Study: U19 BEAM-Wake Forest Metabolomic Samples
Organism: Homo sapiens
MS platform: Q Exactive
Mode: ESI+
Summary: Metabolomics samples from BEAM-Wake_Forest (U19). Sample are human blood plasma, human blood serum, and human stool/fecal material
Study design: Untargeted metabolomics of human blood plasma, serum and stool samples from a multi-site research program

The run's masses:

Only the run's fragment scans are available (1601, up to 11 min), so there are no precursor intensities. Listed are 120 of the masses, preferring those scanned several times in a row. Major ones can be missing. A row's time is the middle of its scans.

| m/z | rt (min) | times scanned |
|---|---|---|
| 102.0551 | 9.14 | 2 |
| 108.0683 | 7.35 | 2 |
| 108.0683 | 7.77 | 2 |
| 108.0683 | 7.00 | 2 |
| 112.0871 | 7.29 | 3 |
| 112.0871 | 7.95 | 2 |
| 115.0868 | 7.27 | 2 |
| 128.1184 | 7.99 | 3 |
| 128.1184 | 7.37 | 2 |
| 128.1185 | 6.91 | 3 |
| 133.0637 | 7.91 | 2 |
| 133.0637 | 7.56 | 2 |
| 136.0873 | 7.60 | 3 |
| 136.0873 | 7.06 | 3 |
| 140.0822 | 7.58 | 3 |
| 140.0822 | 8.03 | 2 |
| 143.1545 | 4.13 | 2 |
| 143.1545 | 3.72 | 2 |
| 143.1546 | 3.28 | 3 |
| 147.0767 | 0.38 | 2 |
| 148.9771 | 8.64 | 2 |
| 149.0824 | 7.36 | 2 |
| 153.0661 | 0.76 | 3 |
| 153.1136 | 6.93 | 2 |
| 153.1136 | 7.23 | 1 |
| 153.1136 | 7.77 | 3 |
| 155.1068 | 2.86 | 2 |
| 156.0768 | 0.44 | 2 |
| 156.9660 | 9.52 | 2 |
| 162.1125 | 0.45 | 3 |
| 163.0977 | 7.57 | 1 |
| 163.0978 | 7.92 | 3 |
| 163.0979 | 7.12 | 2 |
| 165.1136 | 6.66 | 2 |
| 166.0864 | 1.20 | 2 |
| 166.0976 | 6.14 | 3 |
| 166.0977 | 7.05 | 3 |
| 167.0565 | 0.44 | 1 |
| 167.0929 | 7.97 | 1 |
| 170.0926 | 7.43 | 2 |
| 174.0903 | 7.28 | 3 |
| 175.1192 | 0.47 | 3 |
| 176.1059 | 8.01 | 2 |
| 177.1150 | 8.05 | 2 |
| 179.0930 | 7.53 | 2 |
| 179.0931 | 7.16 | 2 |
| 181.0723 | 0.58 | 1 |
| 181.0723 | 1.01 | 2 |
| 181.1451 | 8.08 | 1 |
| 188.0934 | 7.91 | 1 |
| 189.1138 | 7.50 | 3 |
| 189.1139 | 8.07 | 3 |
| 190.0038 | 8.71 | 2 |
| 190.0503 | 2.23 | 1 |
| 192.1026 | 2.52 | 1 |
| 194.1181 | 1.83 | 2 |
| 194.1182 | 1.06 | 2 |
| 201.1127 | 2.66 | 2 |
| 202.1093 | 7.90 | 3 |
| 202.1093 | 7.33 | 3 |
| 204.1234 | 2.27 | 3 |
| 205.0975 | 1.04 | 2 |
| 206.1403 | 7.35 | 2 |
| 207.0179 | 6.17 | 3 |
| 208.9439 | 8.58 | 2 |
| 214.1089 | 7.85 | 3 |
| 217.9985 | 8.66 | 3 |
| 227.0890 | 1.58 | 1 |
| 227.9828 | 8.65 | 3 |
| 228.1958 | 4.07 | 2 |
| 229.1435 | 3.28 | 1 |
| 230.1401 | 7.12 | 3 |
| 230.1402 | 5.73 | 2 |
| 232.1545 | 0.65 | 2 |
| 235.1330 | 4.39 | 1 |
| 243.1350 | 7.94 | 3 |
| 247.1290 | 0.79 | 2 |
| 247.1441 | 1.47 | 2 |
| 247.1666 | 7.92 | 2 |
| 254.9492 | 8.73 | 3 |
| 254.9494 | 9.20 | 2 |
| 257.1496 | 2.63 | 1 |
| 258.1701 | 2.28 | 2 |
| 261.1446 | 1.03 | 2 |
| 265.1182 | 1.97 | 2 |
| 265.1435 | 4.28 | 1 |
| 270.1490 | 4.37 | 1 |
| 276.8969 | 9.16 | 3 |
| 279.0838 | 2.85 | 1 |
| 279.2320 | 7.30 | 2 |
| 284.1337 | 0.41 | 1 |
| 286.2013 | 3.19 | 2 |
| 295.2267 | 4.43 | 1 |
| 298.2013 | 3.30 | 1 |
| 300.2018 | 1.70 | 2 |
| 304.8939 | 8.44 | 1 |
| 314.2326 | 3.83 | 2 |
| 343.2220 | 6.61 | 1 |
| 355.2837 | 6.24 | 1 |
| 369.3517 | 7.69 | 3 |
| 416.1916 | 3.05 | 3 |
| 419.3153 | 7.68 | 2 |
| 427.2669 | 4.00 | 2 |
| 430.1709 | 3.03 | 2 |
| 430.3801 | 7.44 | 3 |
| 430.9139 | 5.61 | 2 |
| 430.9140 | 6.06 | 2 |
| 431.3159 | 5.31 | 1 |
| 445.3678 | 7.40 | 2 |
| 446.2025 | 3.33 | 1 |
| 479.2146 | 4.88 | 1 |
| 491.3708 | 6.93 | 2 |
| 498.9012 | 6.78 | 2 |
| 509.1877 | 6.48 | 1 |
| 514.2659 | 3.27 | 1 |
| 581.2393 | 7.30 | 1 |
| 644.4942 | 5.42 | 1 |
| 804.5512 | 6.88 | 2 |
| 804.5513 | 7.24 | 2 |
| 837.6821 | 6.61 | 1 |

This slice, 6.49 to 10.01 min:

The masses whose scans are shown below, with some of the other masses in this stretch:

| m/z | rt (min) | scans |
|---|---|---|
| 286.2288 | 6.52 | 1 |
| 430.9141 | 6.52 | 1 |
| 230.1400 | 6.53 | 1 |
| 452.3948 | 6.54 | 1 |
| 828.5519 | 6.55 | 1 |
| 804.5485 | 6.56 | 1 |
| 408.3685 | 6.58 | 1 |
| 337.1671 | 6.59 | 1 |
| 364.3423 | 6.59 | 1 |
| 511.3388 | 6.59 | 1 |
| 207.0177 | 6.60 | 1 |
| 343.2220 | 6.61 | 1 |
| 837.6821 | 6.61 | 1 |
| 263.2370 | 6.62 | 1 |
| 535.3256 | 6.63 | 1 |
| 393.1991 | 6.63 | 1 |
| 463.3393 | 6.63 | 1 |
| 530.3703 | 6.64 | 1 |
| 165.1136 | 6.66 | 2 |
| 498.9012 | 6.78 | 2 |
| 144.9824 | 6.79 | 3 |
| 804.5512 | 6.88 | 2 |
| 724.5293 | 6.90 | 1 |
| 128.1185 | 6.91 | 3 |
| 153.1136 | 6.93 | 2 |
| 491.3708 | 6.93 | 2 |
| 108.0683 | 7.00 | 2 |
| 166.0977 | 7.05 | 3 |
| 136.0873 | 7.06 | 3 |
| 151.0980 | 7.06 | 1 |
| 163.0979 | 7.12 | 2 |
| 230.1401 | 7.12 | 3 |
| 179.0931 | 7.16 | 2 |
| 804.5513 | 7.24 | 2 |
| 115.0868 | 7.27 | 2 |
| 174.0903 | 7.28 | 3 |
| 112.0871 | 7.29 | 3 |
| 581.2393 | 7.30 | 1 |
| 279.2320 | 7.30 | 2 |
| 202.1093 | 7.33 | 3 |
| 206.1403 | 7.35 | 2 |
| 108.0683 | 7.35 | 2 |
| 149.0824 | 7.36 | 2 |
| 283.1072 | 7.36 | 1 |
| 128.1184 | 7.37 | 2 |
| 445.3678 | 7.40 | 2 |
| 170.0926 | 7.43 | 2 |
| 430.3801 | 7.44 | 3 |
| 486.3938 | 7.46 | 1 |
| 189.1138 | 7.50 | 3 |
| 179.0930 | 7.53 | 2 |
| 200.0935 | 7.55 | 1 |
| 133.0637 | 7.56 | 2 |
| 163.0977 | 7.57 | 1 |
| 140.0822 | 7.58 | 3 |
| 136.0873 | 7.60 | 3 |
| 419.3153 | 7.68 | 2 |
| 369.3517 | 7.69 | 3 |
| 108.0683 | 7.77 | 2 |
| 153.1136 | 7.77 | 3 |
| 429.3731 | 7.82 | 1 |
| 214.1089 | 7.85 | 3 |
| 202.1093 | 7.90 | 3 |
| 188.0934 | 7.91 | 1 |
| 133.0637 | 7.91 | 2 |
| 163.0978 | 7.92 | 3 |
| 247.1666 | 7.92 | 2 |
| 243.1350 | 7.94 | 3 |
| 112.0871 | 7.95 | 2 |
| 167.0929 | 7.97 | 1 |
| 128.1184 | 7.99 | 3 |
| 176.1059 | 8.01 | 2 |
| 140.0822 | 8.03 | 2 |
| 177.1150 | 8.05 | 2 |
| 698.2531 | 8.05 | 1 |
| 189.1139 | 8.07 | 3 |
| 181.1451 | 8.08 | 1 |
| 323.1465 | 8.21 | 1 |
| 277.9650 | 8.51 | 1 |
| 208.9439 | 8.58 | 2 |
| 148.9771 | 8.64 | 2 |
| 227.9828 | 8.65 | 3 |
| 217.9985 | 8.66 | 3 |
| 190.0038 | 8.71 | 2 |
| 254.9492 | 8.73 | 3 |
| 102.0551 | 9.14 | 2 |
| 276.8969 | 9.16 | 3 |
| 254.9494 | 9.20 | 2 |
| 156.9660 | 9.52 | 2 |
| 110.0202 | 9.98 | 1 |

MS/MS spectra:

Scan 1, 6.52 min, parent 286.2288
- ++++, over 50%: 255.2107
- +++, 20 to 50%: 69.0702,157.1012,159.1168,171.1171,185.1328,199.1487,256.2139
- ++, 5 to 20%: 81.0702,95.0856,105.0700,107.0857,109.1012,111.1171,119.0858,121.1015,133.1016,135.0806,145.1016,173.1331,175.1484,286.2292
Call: Fragments with one fitting formula: 173.1331 C13H17+, 171.1171 C13H15+, 159.1168 C12H15+, 157.1012 C12H13+, 145.1016 C11H13+, 133.1016 C10H13+, 121.1015 C9H13+, 119.0858 C9H11+, 111.1171 C8H15+, 109.1012 C8H13+, 107.0857 C8H11+, 105.0700 C8H9+, 95.0856 C7H11+, 81.0702 C6H9+, 69.0702 C5H9+. Formula: undetermined. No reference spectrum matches.

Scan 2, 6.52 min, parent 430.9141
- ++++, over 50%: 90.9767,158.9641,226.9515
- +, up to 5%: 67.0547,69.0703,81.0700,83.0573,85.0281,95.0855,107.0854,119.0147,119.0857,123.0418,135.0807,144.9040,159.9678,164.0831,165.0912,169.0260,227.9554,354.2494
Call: Reads as salt cluster ion. (p = 0.84)

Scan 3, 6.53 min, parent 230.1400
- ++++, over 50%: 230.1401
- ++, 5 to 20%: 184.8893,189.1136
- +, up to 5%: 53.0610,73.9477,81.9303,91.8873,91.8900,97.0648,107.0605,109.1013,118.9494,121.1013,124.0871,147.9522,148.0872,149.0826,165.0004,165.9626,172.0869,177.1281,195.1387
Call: Tentative composition C12H16N5+. A better scan would help confirm this.

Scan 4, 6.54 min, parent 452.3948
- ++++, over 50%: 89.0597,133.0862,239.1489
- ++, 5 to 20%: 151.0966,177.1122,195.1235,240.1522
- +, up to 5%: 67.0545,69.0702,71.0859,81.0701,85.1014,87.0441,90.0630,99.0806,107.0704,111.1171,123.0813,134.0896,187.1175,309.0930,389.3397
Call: [M+NH4]+ of C24H50O6; probably CCCCCCCCCCCCCCOCCOCCOCCOCCOCCO or a near isomer. (p = 0.74).
Peak formulas, by exact mass: 239.1489: C10H23O6+; 195.1235: C8H19O5+; 151.0966: C6H15O4+; 71.0859: C5H11+

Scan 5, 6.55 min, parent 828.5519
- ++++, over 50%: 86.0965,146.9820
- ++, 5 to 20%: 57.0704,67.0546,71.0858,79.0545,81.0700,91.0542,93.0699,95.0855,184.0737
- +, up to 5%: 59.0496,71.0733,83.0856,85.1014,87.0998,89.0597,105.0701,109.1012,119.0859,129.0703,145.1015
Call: Probably PC 38:6, C46H80NO8P, as [M+Na]+. (p = 0.81).
Peak formulas, by exact mass: 146.9820: C2H5NaO4P+; 95.0855: C7H11+; 93.0699: C7H9+; 91.0542: C7H7+; 86.0965: C5H12N+; 81.0700: C6H9+; 79.0545: C6H7+; 71.0858: C5H11+; 67.0546: C5H7+; 57.0704: C4H9+

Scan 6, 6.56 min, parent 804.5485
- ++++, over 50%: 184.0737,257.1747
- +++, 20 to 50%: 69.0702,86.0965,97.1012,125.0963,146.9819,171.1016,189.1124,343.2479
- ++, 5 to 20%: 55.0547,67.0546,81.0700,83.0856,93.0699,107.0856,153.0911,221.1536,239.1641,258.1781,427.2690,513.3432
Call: Fragments with one fitting formula: 171.1016 C9H15O3+, 125.0963 C8H13O+, 107.0856 C8H11+, 97.1012 C7H13+, 93.0699 C7H9+, 86.0965 C5H12N+, 83.0856 C6H11+, 81.0700 C6H9+, 69.0702 C5H9+, 67.0546 C5H7+, 55.0547 C4H7+. Formula: undetermined. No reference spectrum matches.

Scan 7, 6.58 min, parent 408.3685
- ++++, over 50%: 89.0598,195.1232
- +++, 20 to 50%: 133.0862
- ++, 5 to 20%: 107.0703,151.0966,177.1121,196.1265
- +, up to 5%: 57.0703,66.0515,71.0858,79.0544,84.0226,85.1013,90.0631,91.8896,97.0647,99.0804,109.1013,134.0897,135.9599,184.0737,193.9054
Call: [M+NH4]+ of C22H46O5; a weak lead is 2-[2-[2-(2-tetradecoxyethoxy)ethoxy]ethoxy]ethanol, CCCCCCCCCCCCCCOCCOCCOCCOCCO or something close to it. (p = 0.64).
Peak formulas, by exact mass: 195.1232: C8H19O5+; 151.0966: C6H15O4+; 107.0703: C4H11O3+

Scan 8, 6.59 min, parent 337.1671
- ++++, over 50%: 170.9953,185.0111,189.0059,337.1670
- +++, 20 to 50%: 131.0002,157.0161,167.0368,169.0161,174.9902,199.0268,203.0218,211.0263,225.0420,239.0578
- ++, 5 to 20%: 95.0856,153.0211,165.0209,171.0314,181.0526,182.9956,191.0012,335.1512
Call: Reads as metal adduct ion. (p = 0.88)

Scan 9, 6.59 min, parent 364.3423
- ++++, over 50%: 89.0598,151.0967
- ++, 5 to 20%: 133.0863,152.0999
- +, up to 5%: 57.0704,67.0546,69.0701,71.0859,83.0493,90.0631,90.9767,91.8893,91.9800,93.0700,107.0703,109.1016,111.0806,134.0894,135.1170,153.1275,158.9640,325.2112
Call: [M+NH4]+ of C20H42O4; a weak lead is 2-[2-(2-tetradecoxyethoxy)ethoxy]ethanol, CCCCCCCCCCCCCCOCCOCCOCCO or something close to it. (p = 0.52). Likely class: Organooxygen compounds.
Peak formulas, by exact mass: 151.0967: C6H15O4+

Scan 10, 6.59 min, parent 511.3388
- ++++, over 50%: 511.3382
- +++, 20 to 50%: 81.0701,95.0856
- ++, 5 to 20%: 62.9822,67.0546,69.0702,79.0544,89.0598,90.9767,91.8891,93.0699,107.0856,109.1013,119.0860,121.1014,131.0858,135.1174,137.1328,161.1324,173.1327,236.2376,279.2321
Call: Tentative composition C30H48NaO5+. Another ion of the same compound would help confirm this. (p = 0.68).
Peak formulas, by exact mass: 511.3382: C30H48NaO5+ (precursor); 279.2321: C18H31O2+; 173.1327: C13H17+; 161.1324: C12H17+; 137.1328: C10H17+; 135.1174: C10H15+; 131.0858: C10H11+; 121.1014: C9H13+; 119.0860: C9H11+; 109.1013: C8H13+; 107.0856: C8H11+; 95.0856: C7H11+; 93.0699: C7H9+; 81.0701: C6H9+; 79.0544: C6H7+; 69.0702: C5H9+; 67.0546: C5H7+

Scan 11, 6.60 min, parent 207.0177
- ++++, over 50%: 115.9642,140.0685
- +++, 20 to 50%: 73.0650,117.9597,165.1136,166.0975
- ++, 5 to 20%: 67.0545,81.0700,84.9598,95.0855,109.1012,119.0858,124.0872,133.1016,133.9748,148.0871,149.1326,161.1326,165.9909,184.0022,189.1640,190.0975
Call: Formula: undetermined. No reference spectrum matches.

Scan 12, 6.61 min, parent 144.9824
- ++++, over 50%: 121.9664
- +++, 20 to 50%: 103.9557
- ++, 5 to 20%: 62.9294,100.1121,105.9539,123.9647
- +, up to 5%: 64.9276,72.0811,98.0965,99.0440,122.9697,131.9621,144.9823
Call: Reads as inorganic or metal-containing ion. (p = 0.80)

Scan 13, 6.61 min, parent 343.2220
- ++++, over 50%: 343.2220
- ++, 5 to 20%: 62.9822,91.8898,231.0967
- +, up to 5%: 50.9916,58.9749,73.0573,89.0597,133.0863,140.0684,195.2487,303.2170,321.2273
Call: Fragments with one fitting formula: 133.0863 C6H13O3+, 89.0597 C4H9O2+. Often a marker: 133.0863 (polyethylene glycol unit), 89.0597 (polyethylene glycol unit); isomers are possible. Formula: undetermined. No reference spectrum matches.

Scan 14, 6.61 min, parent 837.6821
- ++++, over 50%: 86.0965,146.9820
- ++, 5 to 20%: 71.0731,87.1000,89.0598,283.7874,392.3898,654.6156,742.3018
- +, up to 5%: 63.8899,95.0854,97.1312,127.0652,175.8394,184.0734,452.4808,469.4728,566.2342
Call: Fragments with one fitting formula: 89.0598 C4H9O2+, 86.0965 C5H12N+. Formula: undetermined. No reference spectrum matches.

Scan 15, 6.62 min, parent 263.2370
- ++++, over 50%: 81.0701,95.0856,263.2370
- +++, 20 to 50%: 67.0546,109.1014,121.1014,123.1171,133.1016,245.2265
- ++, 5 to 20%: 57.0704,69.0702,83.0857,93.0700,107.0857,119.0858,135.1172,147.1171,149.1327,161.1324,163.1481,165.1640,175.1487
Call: Ion formula C18H31O+; adduct and structure open. (p = 1.00).
Peak formulas, by exact mass: 263.2370: C18H31O+ (precursor); 245.2265: C18H29+ (loss of H2O); 175.1487: C13H19+ (loss of C5H12O); 165.1640: C12H21+ (loss of C6H10O); 163.1481: C12H19+; 161.1324: C12H17+; 149.1327: C11H17+; 147.1171: C11H15+; 135.1172: C10H15+; 133.1016: C10H13+; 123.1171: C9H15+; 121.1014: C9H13+; 119.0858: C9H11+; 109.1014: C8H13+; 107.0857: C8H11+; 95.0856: C7H11+; 93.0700: C7H9+; 83.0857: C6H11+; 81.0701: C6H9+; 69.0702: C5H9+; 67.0546: C5H7+; 57.0704: C4H9+

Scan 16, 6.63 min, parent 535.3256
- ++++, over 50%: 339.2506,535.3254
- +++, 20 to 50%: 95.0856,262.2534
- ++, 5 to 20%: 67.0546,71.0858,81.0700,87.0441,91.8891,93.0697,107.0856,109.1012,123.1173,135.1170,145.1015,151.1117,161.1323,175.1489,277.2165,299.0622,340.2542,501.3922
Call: Tentative composition C28H48NaO8+. Another ion of the same compound would help confirm this. (p = 0.57).
Peak formulas, by exact mass: 535.3254: C28H48NaO8+ (precursor); 339.2506: C18H36NaO4+; 277.2165: C18H29O2+; 175.1489: C13H19+; 161.1323: C12H17+; 151.1117: C10H15O+; 145.1015: C11H13+; 135.1170: C10H15+; 123.1173: C9H15+; 109.1012: C8H13+; 107.0856: C8H11+; 95.0856: C7H11+; 93.0697: C7H9+; 87.0441: C4H7O2+; 81.0700: C6H9+; 71.0858: C5H11+; 67.0546: C5H7+

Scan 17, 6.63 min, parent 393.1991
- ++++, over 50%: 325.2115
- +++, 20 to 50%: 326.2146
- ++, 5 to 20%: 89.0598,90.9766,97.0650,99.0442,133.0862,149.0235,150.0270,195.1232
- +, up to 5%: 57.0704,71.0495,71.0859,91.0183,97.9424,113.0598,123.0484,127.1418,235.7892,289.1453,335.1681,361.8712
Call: Fragments with one fitting formula: 133.0862 C6H13O3+, 99.0442 C5H7O2+, 97.0650 C6H9O+, 89.0598 C4H9O2+. Formula: undetermined. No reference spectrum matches.

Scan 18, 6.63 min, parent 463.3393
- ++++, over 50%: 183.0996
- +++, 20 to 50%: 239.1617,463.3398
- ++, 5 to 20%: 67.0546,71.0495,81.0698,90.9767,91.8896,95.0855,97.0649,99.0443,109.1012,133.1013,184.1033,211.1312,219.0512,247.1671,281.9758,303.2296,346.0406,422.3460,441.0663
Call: Fragments with one fitting formula: 133.1013 C10H13+, 109.1012 C8H13+, 99.0443 C5H7O2+, 97.0649 C6H9O+, 95.0855 C7H11+, 81.0698 C6H9+, 71.0495 C4H7O+, 67.0546 C5H7+. Formula: undetermined. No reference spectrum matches.

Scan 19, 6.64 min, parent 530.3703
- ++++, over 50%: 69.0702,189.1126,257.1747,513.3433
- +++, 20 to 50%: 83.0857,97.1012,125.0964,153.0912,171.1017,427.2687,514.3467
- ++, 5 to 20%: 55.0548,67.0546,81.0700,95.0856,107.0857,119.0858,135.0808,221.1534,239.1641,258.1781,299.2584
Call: Tentative composition C28H52NO8+. (p = 0.56).
Peak formulas, by exact mass: 513.3433: C28H49O8+ (loss of NH3); 427.2687: C23H39O7+; 299.2584: C18H35O3+; 257.1747: C14H25O4+; 239.1641: C14H23O3+; 221.1534: C14H21O2+; 189.1126: C9H17O4+; 171.1017: C9H15O3+; 153.0912: C9H13O2+; 135.0808: C9H11O+; 125.0964: C8H13O+; 119.0858: C9H11+; 107.0857: C8H11+; 97.1012: C7H13+; 95.0856: C7H11+; 83.0857: C6H11+; 81.0700: C6H9+; 69.0702: C5H9+; 67.0546: C5H7+; 55.0548: C4H7+

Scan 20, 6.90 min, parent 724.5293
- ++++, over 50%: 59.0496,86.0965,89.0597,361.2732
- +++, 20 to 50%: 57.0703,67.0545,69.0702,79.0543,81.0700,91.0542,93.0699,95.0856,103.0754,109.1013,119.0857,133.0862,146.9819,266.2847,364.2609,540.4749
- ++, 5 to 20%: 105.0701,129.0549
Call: Tentative composition C41H75NO7P+. A better scan would help confirm this. (p = 0.84).
Peak formulas, by exact mass: 364.2609: C18H39NO4P+; 361.2732: C23H37O3+; 266.2847: C18H36N+; 129.0549: C6H9O3+; 119.0857: C9H11+; 109.1013: C8H13+; 105.0701: C8H9+; 103.0754: C5H11O2+; 95.0856: C7H11+; 93.0699: C7H9+; 91.0542: C7H7+; 86.0965: C5H12N+; 81.0700: C6H9+; 79.0543: C6H7+; 69.0702: C5H9+; 67.0545: C5H7+; 59.0496: C3H7O+; 57.0703: C4H9+

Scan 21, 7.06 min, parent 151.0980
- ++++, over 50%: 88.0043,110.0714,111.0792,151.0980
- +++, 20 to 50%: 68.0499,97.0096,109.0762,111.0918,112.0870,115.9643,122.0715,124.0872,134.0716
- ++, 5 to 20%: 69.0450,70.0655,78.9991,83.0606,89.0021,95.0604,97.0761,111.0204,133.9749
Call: Ion formula C7H11N4+; adduct and structure open. (p = 0.96).
Peak formulas, by exact mass: 151.0980: C7H11N4+ (precursor); 134.0716: C7H8N3+ (loss of NH3); 124.0872: C6H10N3+ (loss of HCN); 122.0715: C6H8N3+ (loss of CH3N); 112.0870: C5H10N3+ (loss of C2HN); 111.0918: C6H11N2+ (loss of CN2); 110.0714: C5H8N3+ (loss of C2H3N); 109.0762: C6H9N2+ (loss of CH2N2); 97.0761: C5H9N2+ (loss of C2H2N2); 95.0604: C5H7N2+ (loss of C2H4N2); 83.0606: C4H7N2+ (loss of C3H4N2); 70.0655: C4H8N+ (loss of C3H3N3); 69.0450: C3H5N2+ (loss of C4H6N2); 68.0499: C4H6N+ (loss of C3H5N3)

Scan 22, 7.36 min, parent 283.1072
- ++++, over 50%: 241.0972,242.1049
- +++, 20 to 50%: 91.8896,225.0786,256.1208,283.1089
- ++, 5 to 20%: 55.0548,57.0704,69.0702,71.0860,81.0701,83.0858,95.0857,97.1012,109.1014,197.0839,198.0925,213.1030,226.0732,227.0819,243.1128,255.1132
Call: Neutral losses: CO to 255.1132, C2H2O to 241.0972. Fragments with one fitting formula: 109.1014 C8H13+, 97.1012 C7H13+, 95.0857 C7H11+, 83.0858 C6H11+, 81.0701 C6H9+, 71.0860 C5H11+, 69.0702 C5H9+, 57.0704 C4H9+, 55.0548 C4H7+. Candidate ion formulas, none certain: C16H15N2O3+, score 0.15. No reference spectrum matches.

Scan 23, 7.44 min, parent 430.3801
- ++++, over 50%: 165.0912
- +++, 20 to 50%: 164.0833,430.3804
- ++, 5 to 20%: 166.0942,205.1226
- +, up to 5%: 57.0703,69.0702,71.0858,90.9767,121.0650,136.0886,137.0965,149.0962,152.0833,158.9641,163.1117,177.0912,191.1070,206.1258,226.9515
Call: Formula: undetermined. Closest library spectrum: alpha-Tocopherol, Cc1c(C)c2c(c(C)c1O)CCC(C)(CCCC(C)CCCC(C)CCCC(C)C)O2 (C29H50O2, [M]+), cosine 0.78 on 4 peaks; too weak to name it.

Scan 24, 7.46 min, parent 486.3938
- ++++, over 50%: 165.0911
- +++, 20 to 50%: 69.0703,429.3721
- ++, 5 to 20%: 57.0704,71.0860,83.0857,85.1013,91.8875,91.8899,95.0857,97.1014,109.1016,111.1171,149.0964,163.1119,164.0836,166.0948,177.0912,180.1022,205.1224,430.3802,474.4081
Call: Candidate ion formulas, none certain: C31H52NO3+, score 0.87. Under C31H52NO3+: fragment formulas: 429.3721 C29H49O2+, 205.1224 C13H17O2+, 180.1022 C10H14NO2+, 177.0912 C11H13O2+, 165.0911 C10H13O2+, 163.1119 C11H15O+, 149.0964 C10H13O+, 111.1171 C8H15+, 109.1016 C8H13+, 97.1014 C7H13+, 95.0857 C7H11+, 85.1013 C6H13+, 83.0857 C6H11+, 71.0860 C5H11+, 69.0703 C5H9+, 57.0704 C4H9+. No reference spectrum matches.

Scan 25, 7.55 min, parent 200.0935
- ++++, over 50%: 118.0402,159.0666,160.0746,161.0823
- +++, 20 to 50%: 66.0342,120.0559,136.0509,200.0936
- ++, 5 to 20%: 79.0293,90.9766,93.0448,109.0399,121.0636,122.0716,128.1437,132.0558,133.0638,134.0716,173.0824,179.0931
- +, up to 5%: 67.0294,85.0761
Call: Tentative composition C10H10N5+. A better scan would help confirm this. (p = 0.75).
Peak formulas, by exact mass: 200.0936: C10H10N5+ (precursor); 173.0824: C9H9N4+ (loss of HCN); 161.0823: C8H9N4+ (loss of C2HN); 160.0746: C8H8N4+•; 159.0666: C8H7N4+ (loss of C2H3N); 134.0716: C7H8N3+ (loss of C3H2N2); 132.0558: C7H6N3+ (loss of C3H4N2); 122.0716: C6H8N3+ (loss of C4H2N2); 120.0559: C6H6N3+ (loss of C4H4N2); 118.0402: C6H4N3+ (loss of C4H6N2); 93.0448: C5H5N2+; 79.0293: C4H3N2+; 67.0294: C3H3N2+; 66.0342: C4H4N+

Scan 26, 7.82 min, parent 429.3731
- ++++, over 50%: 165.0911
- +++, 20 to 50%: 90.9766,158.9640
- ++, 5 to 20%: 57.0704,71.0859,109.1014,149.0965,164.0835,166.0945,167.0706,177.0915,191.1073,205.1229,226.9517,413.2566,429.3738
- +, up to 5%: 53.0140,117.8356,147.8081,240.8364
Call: C29H49O2+; most likely C29H48O2 as [M+H]+. No structure assigned. (p = 0.76). Likely class: Prenol lipids.
Peak formulas, by exact mass: 429.3738: C29H49O2+ (precursor); 205.1229: C13H17O2+; 191.1073: C12H15O2+; 177.0915: C11H13O2+; 165.0911: C10H13O2+; 164.0835: C10H12O2+•; 149.0965: C10H13O+; 109.1014: C8H13+; 71.0859: C5H11+; 57.0704: C4H9+
Chance of each structure: Cc1c(C)c2c(c(C)c1O)CCC(C)(C=CCC(C)CCCC(C)CCCC(C)C)O2 as [M+H]+ 13%; Cc1c(C)c2c(c(C)c1O)CCC(C)(CCCC(C)CCCC(C)CCCC(C)(C)O)O2 as [M+H-H2O]+ 7%; 13-hydroxy-alpha-tocopherol, Cc1c(C)c2c(c(C)c1O)CCC(C)(CCCC(C)CCCC(C)CCCC(C)CO)O2 as [M+H-H2O]+ 4%; none of these 76%

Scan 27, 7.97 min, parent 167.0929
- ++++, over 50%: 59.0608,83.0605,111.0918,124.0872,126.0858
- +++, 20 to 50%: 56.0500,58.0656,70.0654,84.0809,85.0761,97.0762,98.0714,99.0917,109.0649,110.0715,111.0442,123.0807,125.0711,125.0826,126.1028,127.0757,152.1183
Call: C7H11N4O+; most likely C7H10N4O as [M+H]+. No structure assigned. A better scan would help confirm this. (p = 0.89).
Peak formulas, by exact mass: 125.0826: C5H9N4+ (loss of C2H2O); 125.0711: C6H9N2O+ (loss of CH2N2); 124.0872: C6H10N3+ (loss of HNCO); 111.0918: C6H11N2+ (loss of CN2O); 110.0715: C5H8N3+ (loss of C2H3NO); 99.0917: C5H11N2+ (loss of C2N2O); 98.0714: C4H8N3+ (loss of C3H3NO); 97.0762: C5H9N2+ (loss of C2H2N2O); 85.0761: C4H9N2+ (loss of C3H2N2O); 84.0809: C5H10N+ (loss of C2HN3O); 83.0605: C4H7N2+ (loss of C3H4N2O); 70.0654: C4H8N+ (loss of C3H3N3O); 59.0608: C2H7N2+; 58.0656: C3H8N+; 56.0500: C3H6N+
Chance of each structure for C7H10N4O [M+H]+: CC(=O)Nc1nc(C)nc(C)n1 (in silico) 6%; CC(=O)Nc1nnc(C)c(C)n1 (in silico) 5%; N-[6-(methylamino)pyrimidin-4-yl]acetamide, CNc1cc(NC(C)=O)ncn1 4%; none of these 85%

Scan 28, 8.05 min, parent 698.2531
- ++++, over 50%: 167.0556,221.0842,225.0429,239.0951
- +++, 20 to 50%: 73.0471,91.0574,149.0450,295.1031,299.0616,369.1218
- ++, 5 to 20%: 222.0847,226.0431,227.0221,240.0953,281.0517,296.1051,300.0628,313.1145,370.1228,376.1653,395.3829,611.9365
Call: Reads as siloxane background ion. (p = 0.95)

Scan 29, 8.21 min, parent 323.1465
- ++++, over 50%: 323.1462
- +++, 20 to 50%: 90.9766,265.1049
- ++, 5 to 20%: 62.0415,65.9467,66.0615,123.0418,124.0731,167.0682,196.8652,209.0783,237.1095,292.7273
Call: Tentative composition C15H24NaO6+. (p = 0.82).
Peak formulas, by exact mass: 323.1462: C15H24NaO6+ (precursor); 265.1049: C12H18NaO5+ (loss of C3H6O); 237.1095: C11H18NaO4+ (loss of C4H6O2); 209.0783: C9H14NaO4+; 167.0682: C7H12NaO3+; 123.0418: C5H8NaO2+

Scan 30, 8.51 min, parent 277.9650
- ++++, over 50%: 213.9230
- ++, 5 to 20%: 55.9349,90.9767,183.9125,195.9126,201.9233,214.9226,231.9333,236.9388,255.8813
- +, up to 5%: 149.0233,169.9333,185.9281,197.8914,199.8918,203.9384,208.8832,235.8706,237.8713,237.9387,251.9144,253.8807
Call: Reads as inorganic or metal-containing ion. (p = 0.80)

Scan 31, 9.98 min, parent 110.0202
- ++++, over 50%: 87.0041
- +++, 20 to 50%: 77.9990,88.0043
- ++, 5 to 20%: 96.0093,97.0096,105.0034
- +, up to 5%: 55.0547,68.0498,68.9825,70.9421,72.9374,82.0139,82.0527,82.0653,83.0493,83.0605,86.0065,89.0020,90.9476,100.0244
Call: Reads as inorganic or metal-containing ion. (p = 0.91)

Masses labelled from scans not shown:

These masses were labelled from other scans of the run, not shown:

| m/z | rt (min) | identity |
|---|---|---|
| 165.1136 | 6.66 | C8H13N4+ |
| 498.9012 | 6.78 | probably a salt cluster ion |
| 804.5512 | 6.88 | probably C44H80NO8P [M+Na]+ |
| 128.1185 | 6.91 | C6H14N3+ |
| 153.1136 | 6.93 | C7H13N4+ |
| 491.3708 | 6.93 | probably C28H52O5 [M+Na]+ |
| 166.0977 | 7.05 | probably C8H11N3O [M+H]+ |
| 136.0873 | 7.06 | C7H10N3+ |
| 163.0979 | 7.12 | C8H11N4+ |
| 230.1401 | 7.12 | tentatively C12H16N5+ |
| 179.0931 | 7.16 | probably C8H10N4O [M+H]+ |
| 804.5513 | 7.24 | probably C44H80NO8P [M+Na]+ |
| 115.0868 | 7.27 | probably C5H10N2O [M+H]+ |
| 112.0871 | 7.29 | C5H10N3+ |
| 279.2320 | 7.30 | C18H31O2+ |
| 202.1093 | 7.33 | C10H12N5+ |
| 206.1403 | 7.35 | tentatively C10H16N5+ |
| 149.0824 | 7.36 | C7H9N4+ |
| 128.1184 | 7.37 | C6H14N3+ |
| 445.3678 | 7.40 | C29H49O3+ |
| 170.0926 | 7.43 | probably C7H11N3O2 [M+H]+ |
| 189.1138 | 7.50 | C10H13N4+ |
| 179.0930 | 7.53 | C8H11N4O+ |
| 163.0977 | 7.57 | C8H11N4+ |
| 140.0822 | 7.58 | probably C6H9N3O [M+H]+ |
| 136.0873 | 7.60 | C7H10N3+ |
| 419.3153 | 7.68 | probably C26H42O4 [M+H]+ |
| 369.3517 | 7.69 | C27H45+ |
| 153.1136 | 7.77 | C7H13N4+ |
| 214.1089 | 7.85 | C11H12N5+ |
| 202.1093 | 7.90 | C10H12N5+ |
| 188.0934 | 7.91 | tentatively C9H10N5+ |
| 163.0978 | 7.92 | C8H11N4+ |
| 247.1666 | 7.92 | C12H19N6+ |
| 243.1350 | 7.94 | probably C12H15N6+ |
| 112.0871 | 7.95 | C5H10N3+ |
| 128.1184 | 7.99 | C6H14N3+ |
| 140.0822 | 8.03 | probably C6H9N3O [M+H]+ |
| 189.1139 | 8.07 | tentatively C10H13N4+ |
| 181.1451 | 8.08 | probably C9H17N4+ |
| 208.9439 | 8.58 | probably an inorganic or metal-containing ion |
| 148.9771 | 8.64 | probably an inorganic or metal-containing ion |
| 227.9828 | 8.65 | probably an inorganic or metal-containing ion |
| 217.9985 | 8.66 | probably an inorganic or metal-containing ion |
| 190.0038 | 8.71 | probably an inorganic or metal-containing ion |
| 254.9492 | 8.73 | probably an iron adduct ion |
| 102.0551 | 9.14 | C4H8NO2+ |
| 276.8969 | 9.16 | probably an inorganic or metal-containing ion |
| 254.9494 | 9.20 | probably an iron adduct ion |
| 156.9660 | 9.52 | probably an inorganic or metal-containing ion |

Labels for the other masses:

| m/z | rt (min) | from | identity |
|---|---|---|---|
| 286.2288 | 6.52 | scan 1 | no label |
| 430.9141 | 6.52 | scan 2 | probably a salt cluster ion |
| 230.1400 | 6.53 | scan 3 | tentatively C12H16N5+ |
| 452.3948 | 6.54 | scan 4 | likely CCCCCCCCCCCCCCOCCOCCOCCOCCOCCO or an isomer, C24H50O6 [M+NH4]+, usually a lab contaminant |
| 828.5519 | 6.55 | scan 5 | likely PC 38:6, C46H80NO8P [M+Na]+ |
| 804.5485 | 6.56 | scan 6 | no label |
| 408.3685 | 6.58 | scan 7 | tentatively 2-[2-[2-(2-tetradecoxyethoxy)ethoxy]ethoxy]ethanol or an isomer, C22H46O5 [M+NH4]+, usually a lab contaminant |
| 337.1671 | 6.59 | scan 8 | probably a metal adduct ion |
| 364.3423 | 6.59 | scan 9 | tentatively 2-[2-(2-tetradecoxyethoxy)ethoxy]ethanol or an isomer, C20H42O4 [M+NH4]+, usually a lab contaminant |
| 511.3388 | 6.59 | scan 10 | tentatively C30H48NaO5+ |
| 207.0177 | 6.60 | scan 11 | no label |
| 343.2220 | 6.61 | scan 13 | no label |
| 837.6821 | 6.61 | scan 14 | no label |
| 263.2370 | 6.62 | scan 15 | C18H31O+ |
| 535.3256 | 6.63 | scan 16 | tentatively C28H48NaO8+ |
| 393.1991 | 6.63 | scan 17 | no label |
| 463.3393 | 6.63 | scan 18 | no label |
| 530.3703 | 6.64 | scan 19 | tentatively C28H52NO8+ |
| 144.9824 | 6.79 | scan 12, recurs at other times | probably an inorganic or metal-containing ion (perhaps background, or a peak's tail) |
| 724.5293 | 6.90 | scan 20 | tentatively C41H75NO7P+ |
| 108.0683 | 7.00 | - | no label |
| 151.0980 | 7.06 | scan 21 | C7H11N4+ |
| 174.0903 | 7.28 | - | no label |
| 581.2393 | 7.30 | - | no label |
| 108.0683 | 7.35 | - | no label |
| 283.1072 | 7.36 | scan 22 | no label |
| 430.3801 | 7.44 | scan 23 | no label |
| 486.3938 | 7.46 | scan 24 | no label |
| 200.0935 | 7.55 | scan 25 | tentatively C10H10N5+ |
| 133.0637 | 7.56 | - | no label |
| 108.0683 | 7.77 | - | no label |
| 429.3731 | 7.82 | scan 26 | probably C29H48O2 [M+H]+ |
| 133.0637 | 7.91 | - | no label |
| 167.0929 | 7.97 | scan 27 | probably C7H10N4O [M+H]+ |
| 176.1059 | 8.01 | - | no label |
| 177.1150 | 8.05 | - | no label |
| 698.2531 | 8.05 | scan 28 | probably a siloxane background ion |
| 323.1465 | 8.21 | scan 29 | tentatively C15H24NaO6+ |
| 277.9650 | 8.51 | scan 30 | probably an inorganic or metal-containing ion |
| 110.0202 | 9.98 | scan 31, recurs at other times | probably an inorganic or metal-containing ion (perhaps background, or a peak's tail) |